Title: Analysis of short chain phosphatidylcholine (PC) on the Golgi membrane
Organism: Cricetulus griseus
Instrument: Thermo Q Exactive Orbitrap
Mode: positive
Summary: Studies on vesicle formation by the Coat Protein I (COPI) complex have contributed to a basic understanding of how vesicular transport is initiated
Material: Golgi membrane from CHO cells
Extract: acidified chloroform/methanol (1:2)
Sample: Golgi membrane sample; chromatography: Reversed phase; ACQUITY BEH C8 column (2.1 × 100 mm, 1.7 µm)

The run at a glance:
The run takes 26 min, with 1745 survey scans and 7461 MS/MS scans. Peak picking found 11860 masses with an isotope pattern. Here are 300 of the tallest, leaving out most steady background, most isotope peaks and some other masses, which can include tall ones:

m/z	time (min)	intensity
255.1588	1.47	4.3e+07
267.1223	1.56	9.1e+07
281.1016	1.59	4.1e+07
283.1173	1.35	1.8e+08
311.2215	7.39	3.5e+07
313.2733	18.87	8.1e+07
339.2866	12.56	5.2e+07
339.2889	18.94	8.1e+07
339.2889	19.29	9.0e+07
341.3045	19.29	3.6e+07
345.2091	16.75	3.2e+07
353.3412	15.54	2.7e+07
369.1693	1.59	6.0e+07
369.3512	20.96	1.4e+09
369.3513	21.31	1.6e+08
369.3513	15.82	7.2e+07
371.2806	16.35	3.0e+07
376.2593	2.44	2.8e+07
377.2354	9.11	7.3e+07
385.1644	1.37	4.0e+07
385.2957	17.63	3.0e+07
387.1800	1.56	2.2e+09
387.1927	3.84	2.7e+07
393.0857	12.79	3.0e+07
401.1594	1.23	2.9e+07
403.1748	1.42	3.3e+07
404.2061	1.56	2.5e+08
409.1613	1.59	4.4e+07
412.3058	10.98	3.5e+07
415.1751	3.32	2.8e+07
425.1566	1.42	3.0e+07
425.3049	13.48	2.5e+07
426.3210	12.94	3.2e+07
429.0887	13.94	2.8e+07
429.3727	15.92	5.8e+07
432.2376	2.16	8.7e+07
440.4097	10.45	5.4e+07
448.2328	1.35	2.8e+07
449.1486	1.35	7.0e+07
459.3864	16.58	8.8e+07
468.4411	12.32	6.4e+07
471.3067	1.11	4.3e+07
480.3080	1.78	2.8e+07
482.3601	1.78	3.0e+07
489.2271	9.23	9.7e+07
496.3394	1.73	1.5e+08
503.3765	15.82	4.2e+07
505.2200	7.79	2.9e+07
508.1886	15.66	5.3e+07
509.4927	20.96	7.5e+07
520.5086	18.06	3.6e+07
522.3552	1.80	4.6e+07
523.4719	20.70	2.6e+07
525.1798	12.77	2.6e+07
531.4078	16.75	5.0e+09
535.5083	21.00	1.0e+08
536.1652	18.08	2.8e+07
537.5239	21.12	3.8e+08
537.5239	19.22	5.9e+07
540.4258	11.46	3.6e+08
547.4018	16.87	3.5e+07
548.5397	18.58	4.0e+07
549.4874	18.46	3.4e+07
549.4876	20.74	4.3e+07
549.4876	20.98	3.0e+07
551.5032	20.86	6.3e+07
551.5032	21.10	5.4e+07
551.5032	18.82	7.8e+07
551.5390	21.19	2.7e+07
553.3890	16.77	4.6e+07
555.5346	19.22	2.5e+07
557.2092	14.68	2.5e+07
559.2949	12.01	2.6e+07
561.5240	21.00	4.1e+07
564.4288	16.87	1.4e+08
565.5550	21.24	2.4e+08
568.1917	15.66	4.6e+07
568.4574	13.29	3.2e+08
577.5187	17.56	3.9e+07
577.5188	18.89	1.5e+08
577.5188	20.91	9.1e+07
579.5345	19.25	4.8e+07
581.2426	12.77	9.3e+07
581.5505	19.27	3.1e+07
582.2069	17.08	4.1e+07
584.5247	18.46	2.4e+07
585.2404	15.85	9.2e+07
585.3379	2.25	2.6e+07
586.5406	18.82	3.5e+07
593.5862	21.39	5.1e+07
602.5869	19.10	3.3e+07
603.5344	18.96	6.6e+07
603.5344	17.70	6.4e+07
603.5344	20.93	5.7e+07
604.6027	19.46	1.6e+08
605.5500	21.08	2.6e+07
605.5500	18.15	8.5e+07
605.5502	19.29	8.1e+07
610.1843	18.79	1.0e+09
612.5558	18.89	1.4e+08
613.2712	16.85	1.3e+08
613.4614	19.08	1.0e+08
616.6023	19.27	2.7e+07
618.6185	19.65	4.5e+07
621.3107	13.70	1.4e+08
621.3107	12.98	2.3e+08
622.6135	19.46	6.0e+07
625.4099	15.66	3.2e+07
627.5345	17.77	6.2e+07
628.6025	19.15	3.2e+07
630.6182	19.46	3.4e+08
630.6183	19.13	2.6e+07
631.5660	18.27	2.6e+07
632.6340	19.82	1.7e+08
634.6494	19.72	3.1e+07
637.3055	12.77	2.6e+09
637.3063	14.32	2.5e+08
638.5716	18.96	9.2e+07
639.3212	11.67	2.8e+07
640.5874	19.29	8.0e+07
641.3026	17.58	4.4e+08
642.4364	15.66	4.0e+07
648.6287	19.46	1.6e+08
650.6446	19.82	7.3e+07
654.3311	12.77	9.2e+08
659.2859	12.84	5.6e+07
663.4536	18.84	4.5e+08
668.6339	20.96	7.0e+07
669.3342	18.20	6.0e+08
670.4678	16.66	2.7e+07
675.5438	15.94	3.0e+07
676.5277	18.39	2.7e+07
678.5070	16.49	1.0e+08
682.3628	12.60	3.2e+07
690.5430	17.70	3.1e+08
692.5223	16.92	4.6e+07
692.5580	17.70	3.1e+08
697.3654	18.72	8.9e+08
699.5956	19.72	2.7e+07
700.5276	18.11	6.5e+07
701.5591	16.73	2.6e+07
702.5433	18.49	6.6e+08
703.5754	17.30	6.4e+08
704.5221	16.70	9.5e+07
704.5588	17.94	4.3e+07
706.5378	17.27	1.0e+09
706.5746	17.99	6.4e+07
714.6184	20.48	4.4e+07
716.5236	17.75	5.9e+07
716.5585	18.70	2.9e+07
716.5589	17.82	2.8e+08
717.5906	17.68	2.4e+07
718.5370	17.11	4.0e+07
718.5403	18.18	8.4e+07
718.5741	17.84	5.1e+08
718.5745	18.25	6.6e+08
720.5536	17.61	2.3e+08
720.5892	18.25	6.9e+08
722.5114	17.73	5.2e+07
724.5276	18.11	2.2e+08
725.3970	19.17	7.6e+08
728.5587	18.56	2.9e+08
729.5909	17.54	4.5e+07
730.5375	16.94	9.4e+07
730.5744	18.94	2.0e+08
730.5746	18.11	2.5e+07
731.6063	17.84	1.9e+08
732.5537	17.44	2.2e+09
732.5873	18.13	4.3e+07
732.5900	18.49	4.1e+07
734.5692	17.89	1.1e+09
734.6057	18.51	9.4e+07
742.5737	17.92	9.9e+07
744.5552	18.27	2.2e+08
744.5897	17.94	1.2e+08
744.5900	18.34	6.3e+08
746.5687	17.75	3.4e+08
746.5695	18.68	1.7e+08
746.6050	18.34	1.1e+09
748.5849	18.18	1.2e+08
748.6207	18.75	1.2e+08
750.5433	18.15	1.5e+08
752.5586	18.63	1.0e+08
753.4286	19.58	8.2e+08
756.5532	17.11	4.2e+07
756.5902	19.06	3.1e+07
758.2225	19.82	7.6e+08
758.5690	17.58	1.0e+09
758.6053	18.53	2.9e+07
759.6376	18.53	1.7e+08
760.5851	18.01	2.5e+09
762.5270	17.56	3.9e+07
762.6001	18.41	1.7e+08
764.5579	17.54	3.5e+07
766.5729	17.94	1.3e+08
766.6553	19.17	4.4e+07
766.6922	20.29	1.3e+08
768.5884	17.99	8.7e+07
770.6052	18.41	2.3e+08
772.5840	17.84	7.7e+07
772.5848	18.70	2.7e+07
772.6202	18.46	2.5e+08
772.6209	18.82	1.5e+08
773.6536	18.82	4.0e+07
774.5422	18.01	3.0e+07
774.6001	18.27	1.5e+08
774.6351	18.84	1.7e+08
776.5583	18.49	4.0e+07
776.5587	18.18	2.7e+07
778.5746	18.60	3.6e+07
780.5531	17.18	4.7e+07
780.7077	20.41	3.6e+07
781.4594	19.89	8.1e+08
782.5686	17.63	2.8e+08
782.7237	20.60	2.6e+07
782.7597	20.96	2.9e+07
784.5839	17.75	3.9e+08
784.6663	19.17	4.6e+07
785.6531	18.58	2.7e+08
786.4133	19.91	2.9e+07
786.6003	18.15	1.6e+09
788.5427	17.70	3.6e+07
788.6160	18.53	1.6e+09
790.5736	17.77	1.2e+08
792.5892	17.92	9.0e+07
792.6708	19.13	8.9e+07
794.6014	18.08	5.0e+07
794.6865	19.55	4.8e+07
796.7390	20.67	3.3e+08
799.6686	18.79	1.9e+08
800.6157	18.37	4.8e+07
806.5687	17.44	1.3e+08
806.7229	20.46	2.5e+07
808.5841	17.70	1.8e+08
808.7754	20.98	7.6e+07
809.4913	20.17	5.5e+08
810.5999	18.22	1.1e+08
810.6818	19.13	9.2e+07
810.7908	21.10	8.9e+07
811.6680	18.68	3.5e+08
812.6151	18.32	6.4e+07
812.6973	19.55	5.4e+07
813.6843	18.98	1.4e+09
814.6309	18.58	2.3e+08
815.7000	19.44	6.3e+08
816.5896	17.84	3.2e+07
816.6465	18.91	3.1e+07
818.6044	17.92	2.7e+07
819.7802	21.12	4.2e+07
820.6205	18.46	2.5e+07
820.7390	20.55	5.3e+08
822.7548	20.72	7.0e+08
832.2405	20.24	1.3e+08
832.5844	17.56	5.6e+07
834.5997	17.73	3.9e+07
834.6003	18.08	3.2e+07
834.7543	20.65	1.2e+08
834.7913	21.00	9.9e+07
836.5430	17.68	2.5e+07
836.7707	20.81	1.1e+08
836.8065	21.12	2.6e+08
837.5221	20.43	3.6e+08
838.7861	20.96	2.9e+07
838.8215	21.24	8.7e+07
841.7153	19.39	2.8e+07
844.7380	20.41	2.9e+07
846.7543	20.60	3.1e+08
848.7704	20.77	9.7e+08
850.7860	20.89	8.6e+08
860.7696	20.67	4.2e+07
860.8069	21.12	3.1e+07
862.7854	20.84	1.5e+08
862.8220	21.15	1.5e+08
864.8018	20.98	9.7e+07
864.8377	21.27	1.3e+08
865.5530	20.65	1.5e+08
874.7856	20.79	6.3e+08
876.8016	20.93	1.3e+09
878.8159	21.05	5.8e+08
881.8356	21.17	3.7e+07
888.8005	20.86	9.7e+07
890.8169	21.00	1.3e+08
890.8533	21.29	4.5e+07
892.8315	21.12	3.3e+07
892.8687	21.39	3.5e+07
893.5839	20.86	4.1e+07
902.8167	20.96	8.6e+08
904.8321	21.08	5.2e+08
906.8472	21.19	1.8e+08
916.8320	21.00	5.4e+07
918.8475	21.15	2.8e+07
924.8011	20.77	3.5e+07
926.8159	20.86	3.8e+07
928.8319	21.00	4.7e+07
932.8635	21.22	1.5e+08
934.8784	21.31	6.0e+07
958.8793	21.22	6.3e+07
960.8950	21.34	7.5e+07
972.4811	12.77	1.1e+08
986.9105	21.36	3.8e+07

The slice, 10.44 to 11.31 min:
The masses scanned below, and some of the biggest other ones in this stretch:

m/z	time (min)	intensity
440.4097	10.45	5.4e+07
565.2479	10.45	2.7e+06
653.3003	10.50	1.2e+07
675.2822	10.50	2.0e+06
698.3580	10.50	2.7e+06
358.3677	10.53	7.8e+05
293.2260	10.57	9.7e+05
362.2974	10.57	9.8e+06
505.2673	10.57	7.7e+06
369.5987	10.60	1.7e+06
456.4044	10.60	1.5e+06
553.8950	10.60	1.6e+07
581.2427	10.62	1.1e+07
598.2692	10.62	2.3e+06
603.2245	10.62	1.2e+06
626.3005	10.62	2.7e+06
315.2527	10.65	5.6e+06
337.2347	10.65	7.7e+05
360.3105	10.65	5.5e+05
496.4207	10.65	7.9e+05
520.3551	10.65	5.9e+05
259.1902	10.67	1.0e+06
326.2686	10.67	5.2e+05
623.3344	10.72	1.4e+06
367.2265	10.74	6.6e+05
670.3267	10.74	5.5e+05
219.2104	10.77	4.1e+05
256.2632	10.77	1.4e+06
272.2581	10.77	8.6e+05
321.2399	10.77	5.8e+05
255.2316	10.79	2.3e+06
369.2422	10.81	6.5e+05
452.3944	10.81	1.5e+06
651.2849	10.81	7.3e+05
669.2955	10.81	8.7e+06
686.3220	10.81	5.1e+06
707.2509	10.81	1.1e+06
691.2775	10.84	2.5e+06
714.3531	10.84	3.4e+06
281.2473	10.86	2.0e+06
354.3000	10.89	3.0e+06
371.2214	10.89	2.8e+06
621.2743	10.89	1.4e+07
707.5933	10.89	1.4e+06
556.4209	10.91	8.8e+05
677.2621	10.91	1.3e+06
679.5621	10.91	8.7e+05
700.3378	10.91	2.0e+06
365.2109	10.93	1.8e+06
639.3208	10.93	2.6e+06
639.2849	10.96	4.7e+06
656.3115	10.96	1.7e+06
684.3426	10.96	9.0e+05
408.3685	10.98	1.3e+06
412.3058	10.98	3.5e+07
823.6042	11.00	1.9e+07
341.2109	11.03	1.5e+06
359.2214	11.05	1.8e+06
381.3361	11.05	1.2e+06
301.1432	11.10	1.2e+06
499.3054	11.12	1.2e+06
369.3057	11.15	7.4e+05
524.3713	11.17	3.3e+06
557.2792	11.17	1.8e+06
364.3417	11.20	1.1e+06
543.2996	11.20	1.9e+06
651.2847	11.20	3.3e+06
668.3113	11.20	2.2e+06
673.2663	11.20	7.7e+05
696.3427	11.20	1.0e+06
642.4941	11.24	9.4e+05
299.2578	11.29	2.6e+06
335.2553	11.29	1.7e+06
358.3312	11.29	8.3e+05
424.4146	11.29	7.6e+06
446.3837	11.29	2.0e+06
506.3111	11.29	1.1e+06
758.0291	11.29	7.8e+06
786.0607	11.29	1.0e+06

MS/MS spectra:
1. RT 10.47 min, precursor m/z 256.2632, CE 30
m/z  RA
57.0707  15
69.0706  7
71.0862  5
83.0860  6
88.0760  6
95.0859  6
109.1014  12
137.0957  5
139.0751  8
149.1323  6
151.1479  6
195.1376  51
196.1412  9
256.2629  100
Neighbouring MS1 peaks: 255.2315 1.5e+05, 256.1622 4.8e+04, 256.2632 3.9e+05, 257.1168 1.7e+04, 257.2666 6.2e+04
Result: Ion formula C16H34NO+; adduct and structure open. This scan alone may not settle the call.

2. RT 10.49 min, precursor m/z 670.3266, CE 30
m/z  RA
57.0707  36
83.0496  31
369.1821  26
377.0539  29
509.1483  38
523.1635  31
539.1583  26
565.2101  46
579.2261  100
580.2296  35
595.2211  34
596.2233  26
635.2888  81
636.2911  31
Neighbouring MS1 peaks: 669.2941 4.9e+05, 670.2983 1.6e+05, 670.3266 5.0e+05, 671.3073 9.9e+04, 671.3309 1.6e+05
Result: By mass alone: 83.0496 C5H7O+. No formula scored well. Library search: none.

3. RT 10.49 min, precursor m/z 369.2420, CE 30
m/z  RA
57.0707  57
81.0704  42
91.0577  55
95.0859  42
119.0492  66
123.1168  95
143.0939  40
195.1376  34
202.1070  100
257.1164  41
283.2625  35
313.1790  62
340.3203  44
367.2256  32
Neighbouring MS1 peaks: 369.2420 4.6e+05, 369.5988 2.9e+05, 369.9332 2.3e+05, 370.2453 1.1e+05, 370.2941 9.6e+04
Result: Mass differences fit C4H8 to 313.1790. By mass alone: 95.0859 C7H11+, 81.0704 C6H9+. No formula scored well. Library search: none. The spectrum may be mixed.

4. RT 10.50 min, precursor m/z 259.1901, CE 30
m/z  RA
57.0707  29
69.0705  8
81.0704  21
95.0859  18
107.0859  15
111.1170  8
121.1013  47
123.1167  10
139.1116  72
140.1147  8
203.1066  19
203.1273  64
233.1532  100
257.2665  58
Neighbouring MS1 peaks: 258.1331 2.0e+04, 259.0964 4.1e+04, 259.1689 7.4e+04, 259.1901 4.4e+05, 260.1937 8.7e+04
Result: Ion C14H27O4+, likely [M+H]+ of C14H26O4; structure open. (p = 0.97).
Peaks:
- 57.0707 C4H9+
- 69.0705 C5H9+
- 81.0704 C6H9+
- 95.0859 C7H11+
- 107.0859 C8H11+
- 111.1170 C8H15+
- 121.1013 C9H13+
- 139.1116 C9H15O+
- 203.1273 C10H19O4+ (C4H8 lost)

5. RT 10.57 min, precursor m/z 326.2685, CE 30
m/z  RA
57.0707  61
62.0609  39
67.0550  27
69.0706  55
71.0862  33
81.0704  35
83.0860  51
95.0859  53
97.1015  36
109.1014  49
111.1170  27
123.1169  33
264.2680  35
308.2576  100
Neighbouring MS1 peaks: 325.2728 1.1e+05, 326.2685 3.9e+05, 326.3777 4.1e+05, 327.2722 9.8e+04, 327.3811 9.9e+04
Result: Ion C19H36NO3+, likely [M+H]+ of C19H35NO3; structure open. (p = 0.72) The spectrum may be mixed.
Peaks:
- 57.0707 C4H9+
- 62.0609 C2H8NO+
- 67.0550 C5H7+
- 69.0706 C5H9+
- 71.0862 C5H11+
- 81.0704 C6H9+
- 83.0860 C6H11+
- 95.0859 C7H11+
- 97.1015 C7H13+
- 109.1014 C8H13+
- 111.1170 C8H15+

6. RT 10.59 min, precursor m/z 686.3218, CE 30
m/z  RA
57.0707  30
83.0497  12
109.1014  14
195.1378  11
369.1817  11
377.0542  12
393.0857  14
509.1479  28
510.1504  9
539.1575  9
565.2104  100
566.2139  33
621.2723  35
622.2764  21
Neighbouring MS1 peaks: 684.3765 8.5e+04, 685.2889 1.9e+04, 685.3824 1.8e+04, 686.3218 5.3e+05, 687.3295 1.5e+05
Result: By mass alone: 109.1014 C8H13+, 83.0497 C5H7O+. No formula scored well. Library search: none.

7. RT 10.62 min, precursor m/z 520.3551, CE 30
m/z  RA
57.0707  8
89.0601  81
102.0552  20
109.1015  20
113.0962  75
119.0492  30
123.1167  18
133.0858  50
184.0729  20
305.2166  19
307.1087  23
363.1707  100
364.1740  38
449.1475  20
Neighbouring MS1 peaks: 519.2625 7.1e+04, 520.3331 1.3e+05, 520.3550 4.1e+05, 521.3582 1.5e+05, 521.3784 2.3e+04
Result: By mass alone: 113.0962 C7H13O+, 109.1015 C8H13+, 102.0552 C4H8NO2+, 89.0601 C4H9O2+. No formula scored well. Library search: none.

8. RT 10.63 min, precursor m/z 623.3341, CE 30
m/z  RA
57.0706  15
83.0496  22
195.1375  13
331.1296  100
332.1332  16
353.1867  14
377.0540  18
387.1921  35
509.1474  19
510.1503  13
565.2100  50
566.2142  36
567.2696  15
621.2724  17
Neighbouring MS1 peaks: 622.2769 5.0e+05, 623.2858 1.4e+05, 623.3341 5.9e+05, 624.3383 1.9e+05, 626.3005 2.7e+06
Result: By mass alone: 83.0496 C5H7O+. No formula scored well. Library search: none.

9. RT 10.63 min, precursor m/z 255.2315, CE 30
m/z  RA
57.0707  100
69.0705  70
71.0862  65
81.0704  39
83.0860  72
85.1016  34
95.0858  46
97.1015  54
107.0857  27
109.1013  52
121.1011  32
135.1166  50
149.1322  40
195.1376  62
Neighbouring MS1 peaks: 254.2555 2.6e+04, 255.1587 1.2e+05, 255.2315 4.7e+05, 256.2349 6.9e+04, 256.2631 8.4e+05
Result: Ion formula C16H31O2+; adduct and structure open. (p = 1.00).
Peaks:
- 57.0707 C4H9+
- 69.0705 C5H9+
- 71.0862 C5H11+
- 81.0704 C6H9+
- 83.0860 C6H11+
- 85.1016 C6H13+
- 95.0858 C7H11+
- 97.1015 C7H13+
- 107.0857 C8H11+
- 109.1013 C8H13+
- 121.1011 C9H13+
- 135.1166 C10H15+

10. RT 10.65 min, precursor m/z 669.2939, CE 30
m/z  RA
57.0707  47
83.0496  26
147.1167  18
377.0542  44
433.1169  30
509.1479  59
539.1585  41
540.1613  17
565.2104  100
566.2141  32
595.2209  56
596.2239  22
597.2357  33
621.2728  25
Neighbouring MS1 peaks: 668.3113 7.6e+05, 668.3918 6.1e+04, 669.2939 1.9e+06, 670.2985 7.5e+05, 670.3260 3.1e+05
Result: By mass alone: 147.1167 C11H15+, 83.0496 C5H7O+. No formula scored well. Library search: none.

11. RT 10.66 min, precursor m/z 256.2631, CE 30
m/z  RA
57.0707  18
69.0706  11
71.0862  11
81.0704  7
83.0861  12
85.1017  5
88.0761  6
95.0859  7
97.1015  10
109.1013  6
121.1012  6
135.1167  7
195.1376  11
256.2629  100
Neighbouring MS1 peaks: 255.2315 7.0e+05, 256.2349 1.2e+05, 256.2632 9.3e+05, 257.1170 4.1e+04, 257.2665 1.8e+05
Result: Ion C16H34NO+, likely [M+H]+ of C16H33NO; structure open. (p = 0.74).
Structure candidates for C16H33NO [M+H]+, most likely first:
- Palmitamide, CCCCCCCCCCCCCCCC(N)=O, p=0.23
- none of these, p=0.77
Peaks:
- 57.0707 C4H9+
- 69.0706 C5H9+
- 71.0862 C5H11+
- 81.0704 C6H9+
- 83.0861 C6H11+
- 85.1017 C6H13+
- 88.0761 C4H10NO+
- 95.0859 C7H11+
- 97.1015 C7H13+
- 109.1013 C8H13+
- 121.1012 C9H13+
- 135.1167 C10H15+
- 256.2629 precursor

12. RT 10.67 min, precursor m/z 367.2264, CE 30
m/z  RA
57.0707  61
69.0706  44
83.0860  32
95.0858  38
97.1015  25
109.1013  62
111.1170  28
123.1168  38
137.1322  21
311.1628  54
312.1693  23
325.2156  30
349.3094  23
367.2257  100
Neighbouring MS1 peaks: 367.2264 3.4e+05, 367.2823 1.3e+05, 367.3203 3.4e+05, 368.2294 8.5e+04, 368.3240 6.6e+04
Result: Tentative composition C24H31O3+. (p = 0.86) The spectrum may be mixed.
Peaks:
- 57.0707 C4H9+
- 69.0706 C5H9+
- 83.0860 C6H11+
- 95.0858 C7H11+
- 97.1015 C7H13+
- 109.1013 C8H13+
- 111.1170 C8H15+
- 137.1322 C10H17+
- 325.2156 C22H29O2+ (C2H2O lost)
- 367.2257 precursor

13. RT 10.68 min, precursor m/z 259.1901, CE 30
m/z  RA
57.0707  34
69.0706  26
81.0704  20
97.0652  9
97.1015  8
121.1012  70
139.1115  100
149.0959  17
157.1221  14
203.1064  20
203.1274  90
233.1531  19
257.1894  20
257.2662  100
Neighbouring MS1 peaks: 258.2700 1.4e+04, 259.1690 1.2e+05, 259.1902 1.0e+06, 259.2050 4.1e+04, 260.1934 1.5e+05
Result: Ion C14H27O4+, likely [M+H]+ of C14H26O4; structure open. (p = 0.98). Class: Fatty Acyls.
Peaks:
- 57.0707 C4H9+
- 69.0706 C5H9+
- 81.0704 C6H9+
- 97.0652 C6H9O+
- 97.1015 C7H13+
- 121.1012 C9H13+
- 139.1115 C9H15O+
- 157.1221 C9H17O2+
- 203.1274 C10H19O4+ (C4H8 lost)

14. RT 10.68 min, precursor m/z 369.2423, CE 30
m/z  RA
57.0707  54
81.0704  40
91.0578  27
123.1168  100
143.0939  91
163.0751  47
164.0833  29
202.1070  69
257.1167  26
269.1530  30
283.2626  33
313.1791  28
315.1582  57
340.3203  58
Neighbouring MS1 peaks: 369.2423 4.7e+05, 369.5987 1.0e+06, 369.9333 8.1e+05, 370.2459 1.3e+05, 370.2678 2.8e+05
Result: By mass alone: 81.0704 C6H9+. No formula scored well. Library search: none. The spectrum may be mixed.

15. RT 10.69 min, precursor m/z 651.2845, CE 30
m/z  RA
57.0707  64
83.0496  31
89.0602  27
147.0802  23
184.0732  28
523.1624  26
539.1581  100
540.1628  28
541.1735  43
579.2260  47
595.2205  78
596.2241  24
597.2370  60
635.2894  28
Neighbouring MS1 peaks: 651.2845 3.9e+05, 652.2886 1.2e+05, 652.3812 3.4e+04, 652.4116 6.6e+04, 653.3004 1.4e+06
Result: By mass alone: 89.0602 C4H9O2+, 83.0496 C5H7O+. No formula scored well. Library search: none.

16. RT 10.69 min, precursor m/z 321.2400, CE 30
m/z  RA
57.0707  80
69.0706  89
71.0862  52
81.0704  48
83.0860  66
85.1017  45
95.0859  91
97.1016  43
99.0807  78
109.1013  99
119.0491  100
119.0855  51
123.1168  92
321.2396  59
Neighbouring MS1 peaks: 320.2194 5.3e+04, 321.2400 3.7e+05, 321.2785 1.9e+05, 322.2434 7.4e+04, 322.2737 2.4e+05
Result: Ion C18H34NaO3+, likely [M+Na]+ of C18H34O3; structure open. (p = 0.74).
Structure candidates for C18H34O3 [M+Na]+, most likely first:
- FA 18:1+1O, CCCCCCCCC1OC1CCCCCCCC(=O)O, p=0.09
- 12-Oxooctadecanoic acid, CCCCCCC(=O)CCCCCCCCCCC(=O)O, p=0.04
- none of these, p=0.87
Peaks:
- 57.0707 C4H9+
- 69.0706 C5H9+
- 71.0862 C5H11+
- 81.0704 C6H9+
- 83.0860 C6H11+
- 85.1017 C6H13+
- 95.0859 C7H11+
- 97.1016 C7H13+
- 99.0807 C6H11O+
- 109.1013 C8H13+
- 119.0855 C9H11+
- 321.2396 precursor

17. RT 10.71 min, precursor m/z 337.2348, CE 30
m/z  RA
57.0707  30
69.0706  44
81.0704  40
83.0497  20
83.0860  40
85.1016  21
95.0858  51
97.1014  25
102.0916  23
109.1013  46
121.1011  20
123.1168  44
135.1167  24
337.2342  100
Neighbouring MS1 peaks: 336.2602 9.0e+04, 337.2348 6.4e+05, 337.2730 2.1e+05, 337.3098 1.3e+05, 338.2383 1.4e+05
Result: Likely Dibutyl sebacate, CCCCOC(=O)CCCCCCCCC(=O)OCCCC (C18H34O4, [M+Na]+). (p = 0.83). Class: Fatty Acyls. This ion alone may not settle the call.
Peaks:
- 57.0707 C4H9+ (*CCCC)
- 69.0706 C5H9+
- 81.0704 C6H9+
- 83.0497 C5H7O+
- 83.0860 C6H11+
- 85.1016 C6H13+
- 95.0858 C7H11+
- 97.1014 C7H13+
- 109.1013 C8H13+
- 121.1011 C9H13+
- 135.1167 C10H15+
- 337.2342 precursor

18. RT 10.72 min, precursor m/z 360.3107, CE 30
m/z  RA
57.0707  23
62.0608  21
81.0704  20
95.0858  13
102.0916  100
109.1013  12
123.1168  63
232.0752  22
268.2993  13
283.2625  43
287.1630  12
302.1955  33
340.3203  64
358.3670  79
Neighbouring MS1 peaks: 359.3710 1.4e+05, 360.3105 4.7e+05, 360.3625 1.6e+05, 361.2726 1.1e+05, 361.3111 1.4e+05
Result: Tentative composition C20H42NO4+.

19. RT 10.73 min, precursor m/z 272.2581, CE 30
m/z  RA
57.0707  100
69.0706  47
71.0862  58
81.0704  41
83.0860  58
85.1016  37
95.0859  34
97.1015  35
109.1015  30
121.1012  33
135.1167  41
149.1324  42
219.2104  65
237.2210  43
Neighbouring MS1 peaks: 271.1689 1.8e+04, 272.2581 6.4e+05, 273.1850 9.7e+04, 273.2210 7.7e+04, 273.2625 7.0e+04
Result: Elutes with scan 9, and the two masses fit one molecule, C16H30O2, as [M+H]+ there and [M+NH4]+ here. That would make the ion C16H34NO2+.
Peaks:
- 57.0707 C4H9+
- 69.0706 C5H9+
- 71.0862 C5H11+
- 81.0704 C6H9+
- 83.0860 C6H11+
- 85.1016 C6H13+
- 95.0859 C7H11+
- 97.1015 C7H13+
- 109.1015 C8H13+
- 121.1012 C9H13+
- 135.1167 C10H15+
- 149.1324 C11H17+
- 219.2104 C16H27+ (2 H2O + NH3 lost)
- 237.2210 C16H29O+ (H2O + NH3 lost)

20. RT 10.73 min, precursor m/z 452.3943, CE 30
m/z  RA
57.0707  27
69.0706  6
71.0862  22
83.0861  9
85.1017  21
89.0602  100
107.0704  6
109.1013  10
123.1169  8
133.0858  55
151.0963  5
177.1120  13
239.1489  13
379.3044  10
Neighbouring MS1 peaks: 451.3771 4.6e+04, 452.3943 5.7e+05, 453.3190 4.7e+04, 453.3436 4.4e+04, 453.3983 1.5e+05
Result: [M+NH4]+ of C24H50O6; a weak lead is CCCCCCCCCCCCCCOCCOCCOCCOCCOCCO or something close to it. (p = 0.52).
Peaks:
- 57.0707 C4H9+
- 69.0706 C5H9+
- 71.0862 C5H11+
- 83.0861 C6H11+
- 85.1017 C6H13+
- 107.0704 C4H11O3+
- 109.1013 C8H13+
- 151.0963 C6H15O4+
- 239.1489 C10H23O6+

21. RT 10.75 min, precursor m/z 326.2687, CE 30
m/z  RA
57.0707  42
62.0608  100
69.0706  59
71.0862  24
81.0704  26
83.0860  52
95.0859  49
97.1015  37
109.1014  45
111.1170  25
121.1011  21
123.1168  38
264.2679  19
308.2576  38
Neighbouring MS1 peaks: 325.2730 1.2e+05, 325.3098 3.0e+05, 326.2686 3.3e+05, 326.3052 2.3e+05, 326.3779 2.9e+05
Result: Ion formula C19H36NO3+; adduct and structure open. (p = 0.92).
Peaks:
- 57.0707 C4H9+
- 62.0608 C2H8NO+
- 69.0706 C5H9+
- 71.0862 C5H11+
- 81.0704 C6H9+
- 83.0860 C6H11+
- 95.0859 C7H11+
- 97.1015 C7H13+
- 109.1014 C8H13+
- 111.1170 C8H15+
- 121.1011 C9H13+

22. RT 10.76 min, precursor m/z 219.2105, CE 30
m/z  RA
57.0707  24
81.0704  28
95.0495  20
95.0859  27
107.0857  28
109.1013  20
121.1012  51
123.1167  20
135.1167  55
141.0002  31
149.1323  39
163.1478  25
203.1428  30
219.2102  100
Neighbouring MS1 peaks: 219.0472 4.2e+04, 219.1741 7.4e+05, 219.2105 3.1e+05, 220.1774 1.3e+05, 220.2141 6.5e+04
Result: Appears at about the same time as scan 9, and the two masses fit one molecule, C16H30O2, as [M+H]+ there and [M+H-2H2O]+ here. So this ion is probably C16H27+.
Peaks:
- 57.0707 C4H9+
- 81.0704 C6H9+
- 95.0859 C7H11+
- 107.0857 C8H11+
- 109.1013 C8H13+
- 121.1012 C9H13+ (C7H14 lost)
- 135.1167 C10H15+ (C6H12 lost)
- 149.1323 C11H17+ (C5H10 lost)
- 163.1478 C12H19+ (C4H8 lost)
- 219.2102 precursor

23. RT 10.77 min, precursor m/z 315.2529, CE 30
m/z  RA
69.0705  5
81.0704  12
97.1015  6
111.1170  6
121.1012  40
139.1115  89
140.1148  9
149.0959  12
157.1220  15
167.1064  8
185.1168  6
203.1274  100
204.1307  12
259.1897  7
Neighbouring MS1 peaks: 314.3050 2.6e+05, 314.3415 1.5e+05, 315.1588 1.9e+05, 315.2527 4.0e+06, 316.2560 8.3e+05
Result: Elutes with scan 17, and together they fit one molecule, C18H34O4, as [M+Na]+ there and [M+H]+ here. Putatively Dibutyl sebacate (C18H34O4, [M+H]+): CCCCOC(=O)CCCCCCCCC(=O)OCCCC. Compound class: Lipids and lipid-like molecules / Fatty Acyls.
Peaks:
- 69.0705 C5H9+
- 81.0704 C6H9+
- 97.1015 C7H13+
- 111.1170 C8H15+
- 121.1012 C9H13+
- 139.1115 C9H15O+
- 149.0959 C10H13O+
- 157.1220 C9H17O2+ (*CCCCC(=O)OCCCC)
- 167.1064 C10H15O2+
- 185.1168 C10H17O3+
- 203.1274 C10H19O4+

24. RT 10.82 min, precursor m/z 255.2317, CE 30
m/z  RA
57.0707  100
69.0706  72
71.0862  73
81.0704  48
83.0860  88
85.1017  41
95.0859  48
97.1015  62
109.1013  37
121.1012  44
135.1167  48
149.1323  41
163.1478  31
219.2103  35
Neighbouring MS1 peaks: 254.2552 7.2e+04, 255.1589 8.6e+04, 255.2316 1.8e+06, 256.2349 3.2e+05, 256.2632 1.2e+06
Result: Ion formula C16H31O2+; adduct and structure open. (p = 1.00). Class: Fatty Acyls.
Peaks:
- 57.0707 C4H9+
- 69.0706 C5H9+
- 71.0862 C5H11+
- 81.0704 C6H9+
- 83.0860 C6H11+
- 85.1017 C6H13+
- 95.0859 C7H11+
- 97.1015 C7H13+
- 109.1013 C8H13+
- 121.1012 C9H13+
- 135.1167 C10H15+
- 219.2103 C16H27+ (2 H2O lost)

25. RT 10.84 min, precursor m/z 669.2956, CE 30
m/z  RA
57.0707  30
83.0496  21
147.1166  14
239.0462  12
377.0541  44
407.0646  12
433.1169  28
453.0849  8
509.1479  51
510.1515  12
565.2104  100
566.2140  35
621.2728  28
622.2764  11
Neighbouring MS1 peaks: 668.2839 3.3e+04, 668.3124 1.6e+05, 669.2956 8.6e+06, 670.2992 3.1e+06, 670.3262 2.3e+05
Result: By mass alone: 147.1166 C11H15+, 83.0496 C5H7O+. No formula scored well. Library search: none.

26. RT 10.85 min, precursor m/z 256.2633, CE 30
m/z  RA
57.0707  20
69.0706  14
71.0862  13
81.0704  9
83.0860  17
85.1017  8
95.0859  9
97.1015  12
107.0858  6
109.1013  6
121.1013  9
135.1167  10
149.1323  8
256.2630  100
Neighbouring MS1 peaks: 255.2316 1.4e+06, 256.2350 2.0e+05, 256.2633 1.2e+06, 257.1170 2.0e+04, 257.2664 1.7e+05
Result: Ion C16H34NO+, likely [M+H]+ of C16H33NO; structure open. (p = 0.74).
Structure candidates for C16H33NO [M+H]+, most likely first:
- Palmitamide, CCCCCCCCCCCCCCCC(N)=O, p=0.23
- none of these, p=0.77
Peaks:
- 57.0707 C4H9+
- 69.0706 C5H9+
- 71.0862 C5H11+
- 81.0704 C6H9+
- 83.0860 C6H11+
- 85.1017 C6H13+
- 95.0859 C7H11+
- 97.1015 C7H13+
- 107.0858 C8H11+
- 109.1013 C8H13+
- 121.1013 C9H13+
- 135.1167 C10H15+
- 256.2630 precursor

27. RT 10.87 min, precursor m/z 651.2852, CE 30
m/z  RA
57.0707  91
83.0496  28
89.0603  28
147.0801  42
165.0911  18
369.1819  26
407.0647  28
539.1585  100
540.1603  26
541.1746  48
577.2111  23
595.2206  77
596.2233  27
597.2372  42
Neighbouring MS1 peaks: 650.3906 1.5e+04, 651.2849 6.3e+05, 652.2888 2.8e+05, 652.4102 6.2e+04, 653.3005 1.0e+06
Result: By mass alone: 89.0603 C4H9O2+, 83.0496 C5H7O+. No formula scored well. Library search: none.

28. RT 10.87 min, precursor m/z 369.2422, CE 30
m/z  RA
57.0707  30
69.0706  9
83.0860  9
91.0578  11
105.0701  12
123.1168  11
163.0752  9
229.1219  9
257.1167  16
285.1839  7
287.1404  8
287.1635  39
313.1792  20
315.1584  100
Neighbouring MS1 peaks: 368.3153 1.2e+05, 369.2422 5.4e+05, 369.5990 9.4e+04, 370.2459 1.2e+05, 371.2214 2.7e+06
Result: Tentative composition C24H33O3+.

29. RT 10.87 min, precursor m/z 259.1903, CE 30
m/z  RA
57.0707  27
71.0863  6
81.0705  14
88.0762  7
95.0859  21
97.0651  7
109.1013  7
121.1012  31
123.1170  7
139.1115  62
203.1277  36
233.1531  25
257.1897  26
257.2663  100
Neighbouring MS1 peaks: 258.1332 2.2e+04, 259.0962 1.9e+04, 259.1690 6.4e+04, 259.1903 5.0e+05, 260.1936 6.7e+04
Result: Ion C14H27O4+, likely [M+H]+ of C14H26O4; structure open. (p = 0.96).
Peaks:
- 57.0707 C4H9+
- 71.0863 C5H11+
- 81.0705 C6H9+
- 95.0859 C7H11+
- 97.0651 C6H9O+
- 109.1013 C8H13+
- 121.1012 C9H13+
- 139.1115 C9H15O+
- 203.1277 C10H19O4+ (C4H8 lost)

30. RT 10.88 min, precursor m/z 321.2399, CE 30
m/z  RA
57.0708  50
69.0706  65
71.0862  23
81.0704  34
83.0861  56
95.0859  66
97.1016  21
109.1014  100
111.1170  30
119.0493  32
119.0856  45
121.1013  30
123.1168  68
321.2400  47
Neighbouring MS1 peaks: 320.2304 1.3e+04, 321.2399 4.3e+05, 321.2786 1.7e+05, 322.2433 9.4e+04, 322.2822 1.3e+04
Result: Ion C18H34NaO3+, likely [M+Na]+ of C18H34O3; structure open. (p = 0.74).
Structure candidates for C18H34O3 [M+Na]+, most likely first:
- FA 18:1+1O, CCCCCCCCC1OC1CCCCCCCC(=O)O, p=0.09
- 12-Oxooctadecanoic acid, CCCCCCC(=O)CCCCCCCCCCC(=O)O, p=0.04
- none of these, p=0.87
Peaks:
- 57.0708 C4H9+
- 69.0706 C5H9+
- 71.0862 C5H11+
- 81.0704 C6H9+
- 83.0861 C6H11+
- 95.0859 C7H11+
- 97.1016 C7H13+
- 109.1014 C8H13+
- 111.1170 C8H15+
- 119.0856 C9H11+
- 121.1013 C9H13+
- 321.2400 precursor

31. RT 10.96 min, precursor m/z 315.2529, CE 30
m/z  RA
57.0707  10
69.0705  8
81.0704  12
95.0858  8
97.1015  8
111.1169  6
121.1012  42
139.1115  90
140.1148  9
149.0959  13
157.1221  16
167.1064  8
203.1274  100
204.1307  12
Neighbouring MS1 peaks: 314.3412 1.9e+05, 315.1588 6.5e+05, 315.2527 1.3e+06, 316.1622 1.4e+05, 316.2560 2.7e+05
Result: This mass peaks at the same time as that of scan 17, and together they fit one molecule, C18H34O4, as [M+Na]+ there and [M+H]+ here. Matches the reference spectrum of Dibutyl sebacate. Formula C18H34O4, ion [M+H]+, structure O(CCCC)C(=O)CCCCCCCCC(=O)OCCCC.
Peaks:
- 57.0707 C4H9+ (*CCCC)
- 69.0705 C5H9+
- 81.0704 C6H9+
- 95.0858 C7H11+
- 97.1015 C7H13+
- 111.1169 C8H15+
- 121.1012 C9H13+
- 139.1115 C9H15O+
- 149.0959 C10H13O+
- 157.1221 C9H17O2+ (*CCCCC(=O)OCCCC)
- 167.1064 C10H15O2+
- 203.1274 C10H19O4+

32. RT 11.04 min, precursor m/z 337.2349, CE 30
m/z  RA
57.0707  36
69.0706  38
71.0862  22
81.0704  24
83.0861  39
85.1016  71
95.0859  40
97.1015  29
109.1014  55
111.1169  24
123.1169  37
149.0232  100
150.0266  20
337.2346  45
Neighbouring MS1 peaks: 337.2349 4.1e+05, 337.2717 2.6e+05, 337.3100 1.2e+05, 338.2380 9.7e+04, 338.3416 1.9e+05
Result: Ion formula C18H34NaO4+; adduct and structure open. (p = 0.98). Class: Fatty Acyls. This ion alone may not settle the call.
Peaks:
- 57.0707 C4H9+
- 69.0706 C5H9+
- 71.0862 C5H11+
- 81.0704 C6H9+
- 83.0861 C6H11+
- 85.1016 C6H13+
- 95.0859 C7H11+
- 97.1015 C7H13+
- 109.1014 C8H13+
- 111.1169 C8H15+
- 337.2346 precursor

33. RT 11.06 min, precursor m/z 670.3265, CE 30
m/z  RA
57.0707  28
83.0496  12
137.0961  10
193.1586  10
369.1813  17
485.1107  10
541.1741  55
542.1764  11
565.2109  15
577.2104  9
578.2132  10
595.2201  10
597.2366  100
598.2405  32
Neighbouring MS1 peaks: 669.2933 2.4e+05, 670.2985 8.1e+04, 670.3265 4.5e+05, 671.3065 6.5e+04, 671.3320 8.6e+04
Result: By mass alone: 137.0961 C9H13O+, 83.0496 C5H7O+. No formula scored well. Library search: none.

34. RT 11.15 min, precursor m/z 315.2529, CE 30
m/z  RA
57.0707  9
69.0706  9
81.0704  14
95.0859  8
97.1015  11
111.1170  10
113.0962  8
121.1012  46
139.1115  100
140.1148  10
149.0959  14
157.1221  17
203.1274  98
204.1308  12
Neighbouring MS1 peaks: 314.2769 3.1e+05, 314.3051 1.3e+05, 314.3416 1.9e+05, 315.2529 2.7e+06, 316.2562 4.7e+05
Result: This mass peaks at the same time as that of scan 17, and together they fit one molecule, C18H34O4, as [M+Na]+ there and [M+H]+ here. Dibutyl sebacate, C18H34O4, [M+H]+, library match (level 2). SMILES C(CCCCC(=O)OCCCC)CCCC(=O)OCCCC. Belongs to Lipids and lipid-like molecules > Fatty Acyls.
Peaks:
- 57.0707 C4H9+ (*CCCC)
- 69.0706 C5H9+
- 81.0704 C6H9+
- 95.0859 C7H11+
- 97.1015 C7H13+
- 111.1170 C8H15+
- 121.1012 C9H13+
- 139.1115 C9H15O+
- 149.0959 C10H13O+
- 157.1221 C9H17O2+ (*CCCCC(=O)OCCCC)
- 203.1274 C10H19O4+

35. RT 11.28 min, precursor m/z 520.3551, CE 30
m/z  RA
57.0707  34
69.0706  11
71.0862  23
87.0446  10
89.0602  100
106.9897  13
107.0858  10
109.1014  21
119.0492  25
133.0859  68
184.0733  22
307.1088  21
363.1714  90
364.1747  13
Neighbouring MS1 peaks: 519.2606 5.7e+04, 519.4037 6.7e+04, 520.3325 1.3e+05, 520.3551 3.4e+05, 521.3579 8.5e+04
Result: Tentative composition C30H51NO4P+. This spectrum alone may not be enough to confirm it. (p = 0.55).
Peaks:
- 57.0707 C4H9+
- 69.0706 C5H9+
- 71.0862 C5H11+
- 106.9897 C2H4O3P+
- 107.0858 C8H11+
- 109.1014 C8H13+
- 119.0492 C8H7O+
- 184.0733 C5H15NO4P+
- 307.1088 C16H20O4P+
- 363.1714 C20H28O4P+

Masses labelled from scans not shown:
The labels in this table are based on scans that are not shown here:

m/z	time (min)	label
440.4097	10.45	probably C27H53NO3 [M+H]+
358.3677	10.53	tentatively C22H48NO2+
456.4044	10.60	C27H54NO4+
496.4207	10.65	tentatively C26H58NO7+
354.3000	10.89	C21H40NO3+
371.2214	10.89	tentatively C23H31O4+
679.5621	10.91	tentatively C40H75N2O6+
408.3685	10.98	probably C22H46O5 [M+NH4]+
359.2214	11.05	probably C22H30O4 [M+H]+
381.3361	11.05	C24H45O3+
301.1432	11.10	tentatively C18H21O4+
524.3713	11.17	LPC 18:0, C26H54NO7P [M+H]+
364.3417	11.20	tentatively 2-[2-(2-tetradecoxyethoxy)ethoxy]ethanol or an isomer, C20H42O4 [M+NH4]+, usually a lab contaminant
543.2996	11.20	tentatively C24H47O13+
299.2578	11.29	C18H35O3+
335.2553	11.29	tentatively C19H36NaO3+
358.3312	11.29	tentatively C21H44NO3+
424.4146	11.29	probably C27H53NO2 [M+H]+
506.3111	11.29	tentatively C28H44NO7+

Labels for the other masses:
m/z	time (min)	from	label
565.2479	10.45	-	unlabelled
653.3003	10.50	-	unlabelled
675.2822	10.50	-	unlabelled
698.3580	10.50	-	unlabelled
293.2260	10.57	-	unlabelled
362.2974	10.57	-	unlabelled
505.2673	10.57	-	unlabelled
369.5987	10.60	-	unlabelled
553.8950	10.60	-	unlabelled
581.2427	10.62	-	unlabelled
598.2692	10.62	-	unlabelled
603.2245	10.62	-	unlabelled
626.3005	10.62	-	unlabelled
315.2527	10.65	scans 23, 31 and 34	putatively Dibutyl sebacate, C18H34O4 [M+H]+, usually a lab contaminant
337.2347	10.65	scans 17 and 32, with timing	probably [M+Na]+ of the molecule that gives 315.2527 (putatively Dibutyl sebacate), usually a lab contaminant
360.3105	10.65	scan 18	tentatively C20H42NO4+
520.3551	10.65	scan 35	tentatively C30H51NO4P+
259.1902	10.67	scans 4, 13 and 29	probably C14H26O4 [M+H]+
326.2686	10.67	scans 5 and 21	probably C19H35NO3 [M+H]+ (the spectrum may be mixed)
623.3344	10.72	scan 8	unlabelled
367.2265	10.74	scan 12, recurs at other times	tentatively C24H31O3+ (the spectrum may be mixed) (perhaps background, or a peak's tail)
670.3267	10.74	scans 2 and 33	unlabelled
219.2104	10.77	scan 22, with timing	probably [M+H-2H2O]+ of the molecule that gives 255.2316 (C16H30O2)
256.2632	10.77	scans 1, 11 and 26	probably C16H33NO [M+H]+
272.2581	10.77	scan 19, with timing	probably [M+NH4]+ of the molecule that gives 255.2316 (C16H30O2)
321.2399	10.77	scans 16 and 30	probably C18H34O3 [M+Na]+
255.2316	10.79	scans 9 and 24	C16H31O2+, which with 272.2581 and 219.2104 fits [M+H]+ of C16H30O2
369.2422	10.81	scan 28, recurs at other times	tentatively C24H33O3+ (perhaps background, or a peak's tail)
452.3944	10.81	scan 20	tentatively CCCCCCCCCCCCCCOCCOCCOCCOCCOCCO or an isomer, C24H50O6 [M+NH4]+, usually a lab contaminant
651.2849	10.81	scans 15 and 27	unlabelled
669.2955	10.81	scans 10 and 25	unlabelled
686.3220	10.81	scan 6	unlabelled
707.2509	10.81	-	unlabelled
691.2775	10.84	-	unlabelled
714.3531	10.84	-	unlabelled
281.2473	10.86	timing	probably [M+H-H2O]+ of the molecule that gives 321.2399 (C18H34O3)
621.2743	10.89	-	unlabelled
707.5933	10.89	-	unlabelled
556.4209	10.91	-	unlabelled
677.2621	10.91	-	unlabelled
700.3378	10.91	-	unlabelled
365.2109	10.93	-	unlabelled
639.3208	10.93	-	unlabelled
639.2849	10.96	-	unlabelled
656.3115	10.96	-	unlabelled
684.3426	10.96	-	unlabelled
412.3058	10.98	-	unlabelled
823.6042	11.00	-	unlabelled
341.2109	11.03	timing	probably [M+H-H2O]+ of the molecule that gives 359.2214 (C22H30O4)
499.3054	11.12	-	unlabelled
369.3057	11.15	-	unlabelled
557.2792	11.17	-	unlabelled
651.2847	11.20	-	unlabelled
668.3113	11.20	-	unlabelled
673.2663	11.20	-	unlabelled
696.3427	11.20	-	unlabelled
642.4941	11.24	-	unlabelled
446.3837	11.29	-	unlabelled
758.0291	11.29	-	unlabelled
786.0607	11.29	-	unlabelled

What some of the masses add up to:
- At 10.65 min, 2 masses probably come from one molecule, putatively Dibutyl sebacate (C18H34O4), usually a lab contaminant: 315.2527 [M+H]+ and 337.2347 [M+Na]+.
- At 10.77 min, 2 masses probably come from one molecule, C18H34O3: 321.2399 [M+Na]+ and 281.2473 [M+H-H2O]+.
- At 10.79 min, 3 masses probably come from one molecule, C16H30O2: 255.2316 [M+H]+, 272.2581 [M+NH4]+ and 219.2104 [M+H-2H2O]+.
- At 11.05 min, 2 masses probably come from one molecule, C22H30O4: 359.2214 [M+H]+ and 341.2109 [M+H-H2O]+.